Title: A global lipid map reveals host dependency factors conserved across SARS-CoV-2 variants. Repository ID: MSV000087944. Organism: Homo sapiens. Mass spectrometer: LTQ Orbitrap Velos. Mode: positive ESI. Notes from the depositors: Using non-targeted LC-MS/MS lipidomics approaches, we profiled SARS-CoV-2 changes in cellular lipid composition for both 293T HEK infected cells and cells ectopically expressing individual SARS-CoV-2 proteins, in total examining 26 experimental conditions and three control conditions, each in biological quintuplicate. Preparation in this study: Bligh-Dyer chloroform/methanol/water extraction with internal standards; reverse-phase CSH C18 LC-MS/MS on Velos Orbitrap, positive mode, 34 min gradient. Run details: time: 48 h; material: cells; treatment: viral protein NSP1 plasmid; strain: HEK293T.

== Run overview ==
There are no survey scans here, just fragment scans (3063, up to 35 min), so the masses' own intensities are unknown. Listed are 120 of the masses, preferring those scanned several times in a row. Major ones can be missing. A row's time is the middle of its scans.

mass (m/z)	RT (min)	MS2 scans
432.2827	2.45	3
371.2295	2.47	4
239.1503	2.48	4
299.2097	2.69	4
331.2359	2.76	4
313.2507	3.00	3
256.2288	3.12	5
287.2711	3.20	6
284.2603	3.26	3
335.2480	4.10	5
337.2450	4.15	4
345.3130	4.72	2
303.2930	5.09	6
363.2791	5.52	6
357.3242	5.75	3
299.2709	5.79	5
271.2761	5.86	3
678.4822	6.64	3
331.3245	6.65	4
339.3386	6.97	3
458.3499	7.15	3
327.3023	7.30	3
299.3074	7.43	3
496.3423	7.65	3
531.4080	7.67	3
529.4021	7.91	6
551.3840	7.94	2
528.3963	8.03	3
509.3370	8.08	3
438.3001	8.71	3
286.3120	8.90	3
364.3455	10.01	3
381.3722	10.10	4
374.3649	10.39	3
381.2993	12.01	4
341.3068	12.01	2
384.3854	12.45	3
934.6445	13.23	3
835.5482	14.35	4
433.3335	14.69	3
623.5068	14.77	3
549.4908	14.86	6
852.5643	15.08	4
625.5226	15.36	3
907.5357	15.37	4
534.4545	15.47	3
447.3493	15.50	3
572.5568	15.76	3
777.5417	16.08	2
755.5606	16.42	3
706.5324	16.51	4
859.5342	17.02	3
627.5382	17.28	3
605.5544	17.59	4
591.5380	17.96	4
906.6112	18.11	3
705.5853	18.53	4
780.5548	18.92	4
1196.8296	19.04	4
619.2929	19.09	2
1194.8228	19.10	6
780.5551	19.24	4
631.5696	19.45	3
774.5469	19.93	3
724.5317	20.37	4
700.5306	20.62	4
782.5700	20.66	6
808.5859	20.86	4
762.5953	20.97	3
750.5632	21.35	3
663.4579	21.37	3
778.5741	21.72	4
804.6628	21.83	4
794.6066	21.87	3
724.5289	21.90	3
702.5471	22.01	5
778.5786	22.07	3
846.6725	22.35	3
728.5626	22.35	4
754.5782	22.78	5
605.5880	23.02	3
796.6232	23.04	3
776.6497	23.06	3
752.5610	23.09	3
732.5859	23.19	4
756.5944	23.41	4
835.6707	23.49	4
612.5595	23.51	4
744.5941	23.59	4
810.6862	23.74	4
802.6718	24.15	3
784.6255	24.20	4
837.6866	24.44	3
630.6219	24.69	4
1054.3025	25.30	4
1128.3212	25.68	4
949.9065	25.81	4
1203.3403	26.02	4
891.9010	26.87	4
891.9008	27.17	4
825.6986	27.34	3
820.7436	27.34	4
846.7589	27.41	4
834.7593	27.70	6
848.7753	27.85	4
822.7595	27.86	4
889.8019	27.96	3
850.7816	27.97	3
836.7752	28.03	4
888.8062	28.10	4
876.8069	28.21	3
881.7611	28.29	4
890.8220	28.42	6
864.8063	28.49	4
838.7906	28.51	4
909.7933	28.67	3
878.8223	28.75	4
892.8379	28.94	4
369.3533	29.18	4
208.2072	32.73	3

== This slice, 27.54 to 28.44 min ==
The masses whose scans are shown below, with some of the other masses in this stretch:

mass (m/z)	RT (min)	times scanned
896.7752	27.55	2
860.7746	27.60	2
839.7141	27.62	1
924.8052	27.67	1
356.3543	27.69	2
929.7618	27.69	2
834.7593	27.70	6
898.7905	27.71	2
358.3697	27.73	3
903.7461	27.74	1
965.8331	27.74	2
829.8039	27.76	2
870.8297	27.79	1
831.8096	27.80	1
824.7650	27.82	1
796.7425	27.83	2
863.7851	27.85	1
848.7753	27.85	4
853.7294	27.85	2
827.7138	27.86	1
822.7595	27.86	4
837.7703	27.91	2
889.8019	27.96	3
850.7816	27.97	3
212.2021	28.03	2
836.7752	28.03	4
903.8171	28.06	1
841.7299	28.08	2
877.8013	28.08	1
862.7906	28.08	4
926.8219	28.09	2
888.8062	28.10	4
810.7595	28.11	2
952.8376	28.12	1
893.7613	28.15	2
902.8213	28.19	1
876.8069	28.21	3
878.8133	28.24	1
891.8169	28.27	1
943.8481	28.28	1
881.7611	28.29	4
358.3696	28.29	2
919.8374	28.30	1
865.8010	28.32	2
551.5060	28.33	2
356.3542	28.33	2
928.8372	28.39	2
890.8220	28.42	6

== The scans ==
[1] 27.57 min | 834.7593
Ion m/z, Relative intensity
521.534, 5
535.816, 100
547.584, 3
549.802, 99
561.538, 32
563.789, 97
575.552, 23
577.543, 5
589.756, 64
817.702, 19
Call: Tentative composition C52H100NO6+. Much of the strong signal is not assigned to this ion.

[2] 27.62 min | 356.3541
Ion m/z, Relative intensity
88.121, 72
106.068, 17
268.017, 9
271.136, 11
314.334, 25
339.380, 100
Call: Ion formula C22H46NO2+; adduct and structure open. Much of the strong signal is not assigned to this ion.

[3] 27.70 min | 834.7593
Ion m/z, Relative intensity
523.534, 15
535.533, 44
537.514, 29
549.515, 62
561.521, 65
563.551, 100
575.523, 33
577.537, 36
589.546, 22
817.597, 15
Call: Tentative composition C52H100NO6+.

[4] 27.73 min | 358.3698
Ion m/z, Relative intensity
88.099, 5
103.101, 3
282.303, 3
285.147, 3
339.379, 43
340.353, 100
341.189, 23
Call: Tentative composition C22H48NO2+. Much of the strong signal is not assigned to this ion.

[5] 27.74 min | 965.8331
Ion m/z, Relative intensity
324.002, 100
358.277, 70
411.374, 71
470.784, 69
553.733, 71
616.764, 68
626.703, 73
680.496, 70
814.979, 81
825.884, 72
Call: Tentative composition C61H109N2O6+. Another ion of the same compound would help confirm this.

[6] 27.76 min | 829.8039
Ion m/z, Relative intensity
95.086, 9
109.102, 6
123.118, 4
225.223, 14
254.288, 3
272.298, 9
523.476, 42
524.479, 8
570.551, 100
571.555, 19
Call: Low-mass fragments fit 109.102 C8H13+, 95.086 C7H11+. No formula scored well. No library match.

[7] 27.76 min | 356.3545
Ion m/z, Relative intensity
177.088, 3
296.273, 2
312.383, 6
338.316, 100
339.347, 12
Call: Tentative composition C22H46NO2+.

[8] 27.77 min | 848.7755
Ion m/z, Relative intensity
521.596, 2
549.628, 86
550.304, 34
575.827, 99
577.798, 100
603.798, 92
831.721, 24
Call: Tentative composition C53H102NO6+. A better scan would help confirm this. Much of the strong signal is not assigned to this ion.

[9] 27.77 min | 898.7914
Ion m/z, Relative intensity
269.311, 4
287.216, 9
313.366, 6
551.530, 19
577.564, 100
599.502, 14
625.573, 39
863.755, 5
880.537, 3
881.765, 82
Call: Tentative composition C57H104NO6+.

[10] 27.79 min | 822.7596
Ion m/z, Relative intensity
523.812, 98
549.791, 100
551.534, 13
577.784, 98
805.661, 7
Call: Tentative composition C51H100NO6+. Much of the strong signal is not assigned to this ion.

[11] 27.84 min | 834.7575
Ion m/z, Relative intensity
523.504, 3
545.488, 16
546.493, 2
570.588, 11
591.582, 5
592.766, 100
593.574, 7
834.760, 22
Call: Tentative composition C52H100NO6+. A better scan would help confirm this.

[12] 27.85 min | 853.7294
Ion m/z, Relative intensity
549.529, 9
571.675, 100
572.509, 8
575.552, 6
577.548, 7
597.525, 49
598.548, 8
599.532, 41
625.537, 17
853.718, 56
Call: Ion formula C53H98NaO6+; adduct and structure open. A better scan would help confirm this.

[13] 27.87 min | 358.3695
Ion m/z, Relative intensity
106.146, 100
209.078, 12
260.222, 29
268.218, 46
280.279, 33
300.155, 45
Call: Tentative composition C22H48NO2+.

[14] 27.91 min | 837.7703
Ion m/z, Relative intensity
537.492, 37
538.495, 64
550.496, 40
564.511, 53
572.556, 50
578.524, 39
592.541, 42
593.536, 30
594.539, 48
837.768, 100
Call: Tentative composition C51H101N2O6+. Another ion of the same compound would help confirm this.

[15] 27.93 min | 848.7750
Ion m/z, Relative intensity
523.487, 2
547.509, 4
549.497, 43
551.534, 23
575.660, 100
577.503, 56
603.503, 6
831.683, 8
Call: Tentative composition C53H102NO6+.

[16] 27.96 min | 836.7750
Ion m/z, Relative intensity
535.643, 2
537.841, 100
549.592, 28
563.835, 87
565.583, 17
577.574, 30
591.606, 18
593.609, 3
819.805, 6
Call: Ion formula C52H102NO6+; adduct and structure open. A better scan would help confirm this. Much of the strong signal is not assigned to this ion.

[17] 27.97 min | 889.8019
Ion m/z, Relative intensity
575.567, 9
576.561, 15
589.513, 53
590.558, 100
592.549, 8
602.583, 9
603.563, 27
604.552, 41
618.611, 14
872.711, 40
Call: Tentative composition C55H105N2O6+. Another ion of the same compound would help confirm this.

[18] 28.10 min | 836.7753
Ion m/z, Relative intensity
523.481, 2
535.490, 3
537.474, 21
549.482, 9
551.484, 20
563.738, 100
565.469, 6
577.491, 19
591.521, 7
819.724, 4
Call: Tentative composition C52H102NO6+.

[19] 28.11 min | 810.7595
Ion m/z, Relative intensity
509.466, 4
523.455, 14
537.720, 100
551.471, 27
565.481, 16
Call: Tentative composition C50H100NO6+.

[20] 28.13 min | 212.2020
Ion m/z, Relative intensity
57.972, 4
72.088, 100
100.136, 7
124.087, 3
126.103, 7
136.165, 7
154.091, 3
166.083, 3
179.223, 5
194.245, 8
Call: Tentative composition C13H26NO+. Much of the strong signal is not assigned to this ion.

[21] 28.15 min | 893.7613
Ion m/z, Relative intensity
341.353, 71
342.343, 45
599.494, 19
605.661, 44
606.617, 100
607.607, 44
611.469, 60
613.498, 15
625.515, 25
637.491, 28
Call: Tentative composition C56H102NaO6+. A better scan would help confirm this.

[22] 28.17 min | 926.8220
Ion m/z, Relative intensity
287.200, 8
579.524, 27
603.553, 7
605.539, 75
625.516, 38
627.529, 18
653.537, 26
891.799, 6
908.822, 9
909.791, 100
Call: Ion formula C59H108NO6+; adduct and structure open.

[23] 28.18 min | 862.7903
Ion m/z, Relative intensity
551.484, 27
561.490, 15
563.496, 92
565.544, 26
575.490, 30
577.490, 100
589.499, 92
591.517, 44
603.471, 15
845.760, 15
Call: Ion formula C54H104NO6+; adduct and structure open.

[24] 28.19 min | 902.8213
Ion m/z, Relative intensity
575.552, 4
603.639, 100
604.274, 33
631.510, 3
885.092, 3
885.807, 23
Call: Ion formula C57H108NO6+; adduct and structure open.

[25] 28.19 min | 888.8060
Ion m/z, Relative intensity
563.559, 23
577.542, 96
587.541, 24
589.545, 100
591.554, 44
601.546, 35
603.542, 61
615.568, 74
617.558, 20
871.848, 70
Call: Ion formula C56H106NO6+; adduct and structure open.

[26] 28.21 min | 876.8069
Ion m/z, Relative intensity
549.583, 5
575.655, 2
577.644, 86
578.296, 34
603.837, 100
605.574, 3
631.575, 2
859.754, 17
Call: Tentative composition C55H106NO6+. A better scan would help confirm this. Much of the strong signal is not assigned to this ion.

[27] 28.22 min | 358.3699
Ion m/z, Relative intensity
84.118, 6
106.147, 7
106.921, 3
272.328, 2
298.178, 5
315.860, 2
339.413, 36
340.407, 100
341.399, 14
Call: Tentative composition C22H48NO2+.

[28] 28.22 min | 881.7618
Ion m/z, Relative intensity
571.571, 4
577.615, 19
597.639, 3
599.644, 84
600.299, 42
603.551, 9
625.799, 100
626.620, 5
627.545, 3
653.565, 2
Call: Ion formula C55H102NaO6+; adduct and structure open. A better scan would help confirm this.

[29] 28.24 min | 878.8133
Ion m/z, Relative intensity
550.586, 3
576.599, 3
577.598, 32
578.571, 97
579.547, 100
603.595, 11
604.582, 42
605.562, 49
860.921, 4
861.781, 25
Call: Tentative composition C55H106NO6+. The selected precursor is its M+2 isotope peak.

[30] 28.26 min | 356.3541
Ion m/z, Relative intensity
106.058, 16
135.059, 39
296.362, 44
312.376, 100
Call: Ion formula C22H46NO2+; adduct and structure open. Much of the strong signal is not assigned to this ion.

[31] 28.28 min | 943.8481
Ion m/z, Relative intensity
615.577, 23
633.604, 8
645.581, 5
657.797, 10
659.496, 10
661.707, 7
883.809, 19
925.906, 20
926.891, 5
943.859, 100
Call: Tentative composition C59H111N2O6+. Another ion of the same compound would help confirm this.

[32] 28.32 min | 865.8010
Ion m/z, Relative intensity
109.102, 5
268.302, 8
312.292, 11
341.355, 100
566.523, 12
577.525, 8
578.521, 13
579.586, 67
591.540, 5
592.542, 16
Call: Tentative composition C53H105N2O6+. A better scan would help confirm this.
Annotated peaks:
591.540 C38H71O4+
579.586 C37H75N2O2+
341.355 C21H45N2O+
312.292 C19H38NO2+
268.302 C18H38N+
109.102 C8H13+

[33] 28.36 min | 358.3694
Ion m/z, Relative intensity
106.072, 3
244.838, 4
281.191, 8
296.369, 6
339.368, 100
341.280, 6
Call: Tentative composition C22H48NO2+.

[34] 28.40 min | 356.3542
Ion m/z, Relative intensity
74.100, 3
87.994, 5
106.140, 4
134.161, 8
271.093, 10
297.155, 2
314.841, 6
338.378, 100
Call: Ion formula C22H46NO2+; adduct and structure open. Much of the strong signal is not assigned to this ion.

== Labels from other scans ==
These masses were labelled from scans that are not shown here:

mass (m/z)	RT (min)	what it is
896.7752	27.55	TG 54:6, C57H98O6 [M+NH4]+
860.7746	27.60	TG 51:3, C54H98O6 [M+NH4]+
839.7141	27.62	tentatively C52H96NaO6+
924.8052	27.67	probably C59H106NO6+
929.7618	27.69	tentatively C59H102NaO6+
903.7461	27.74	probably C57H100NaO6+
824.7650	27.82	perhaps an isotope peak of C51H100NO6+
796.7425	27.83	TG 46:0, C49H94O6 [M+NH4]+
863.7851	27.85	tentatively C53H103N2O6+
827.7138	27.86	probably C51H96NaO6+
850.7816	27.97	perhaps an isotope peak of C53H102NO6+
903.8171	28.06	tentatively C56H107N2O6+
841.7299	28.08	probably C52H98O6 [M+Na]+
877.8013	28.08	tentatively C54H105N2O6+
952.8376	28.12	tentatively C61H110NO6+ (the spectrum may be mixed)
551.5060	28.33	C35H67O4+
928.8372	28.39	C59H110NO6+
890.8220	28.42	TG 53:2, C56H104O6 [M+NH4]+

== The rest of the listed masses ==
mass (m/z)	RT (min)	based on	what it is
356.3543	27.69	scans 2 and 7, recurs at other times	probably C22H46NO2+ (the spectrum may be mixed) (perhaps background, or a peak's tail)
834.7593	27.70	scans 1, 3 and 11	tentatively C52H100NO6+ (the spectrum may be mixed)
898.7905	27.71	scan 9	tentatively C57H104NO6+
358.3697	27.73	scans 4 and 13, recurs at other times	tentatively C22H48NO2+ (the spectrum may be mixed) (perhaps background, or a peak's tail)
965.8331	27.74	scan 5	tentatively C61H109N2O6+
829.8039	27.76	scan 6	not assigned
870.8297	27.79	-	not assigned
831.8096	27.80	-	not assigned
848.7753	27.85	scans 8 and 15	tentatively C53H102NO6+ (the spectrum may be mixed)
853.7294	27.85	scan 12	probably C53H98NaO6+
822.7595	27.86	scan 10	tentatively C51H100NO6+ (the spectrum may be mixed)
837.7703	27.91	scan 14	tentatively C51H101N2O6+
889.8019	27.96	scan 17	tentatively C55H105N2O6+
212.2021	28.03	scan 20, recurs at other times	tentatively C13H26NO+ (the spectrum may be mixed) (perhaps background, or a peak's tail)
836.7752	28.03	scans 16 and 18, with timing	probably [M+NH4]+ of the molecule that gives 841.7299 (C52H98O6)
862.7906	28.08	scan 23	probably C54H104NO6+
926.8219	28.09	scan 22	probably C59H108NO6+
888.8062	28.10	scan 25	probably C56H106NO6+
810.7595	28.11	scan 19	tentatively C50H100NO6+
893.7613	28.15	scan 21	tentatively C56H102NaO6+
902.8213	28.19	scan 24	probably C57H108NO6+
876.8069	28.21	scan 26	tentatively C55H106NO6+ (the spectrum may be mixed)
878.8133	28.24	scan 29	perhaps an isotope peak of C55H106NO6+
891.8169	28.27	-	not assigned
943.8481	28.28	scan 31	tentatively C59H111N2O6+
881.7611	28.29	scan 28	probably C55H102NaO6+
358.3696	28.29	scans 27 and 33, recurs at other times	tentatively C22H48NO2+ (perhaps background, or a peak's tail)
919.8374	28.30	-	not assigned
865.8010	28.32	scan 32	tentatively C53H105N2O6+
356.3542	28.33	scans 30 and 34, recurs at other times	probably C22H46NO2+ (the spectrum may be mixed) (perhaps background, or a peak's tail)

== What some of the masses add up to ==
- At 28.08 min, 2 masses probably come from one molecule, C52H98O6: 841.7299 [M+Na]+ and 836.7752 [M+NH4]+.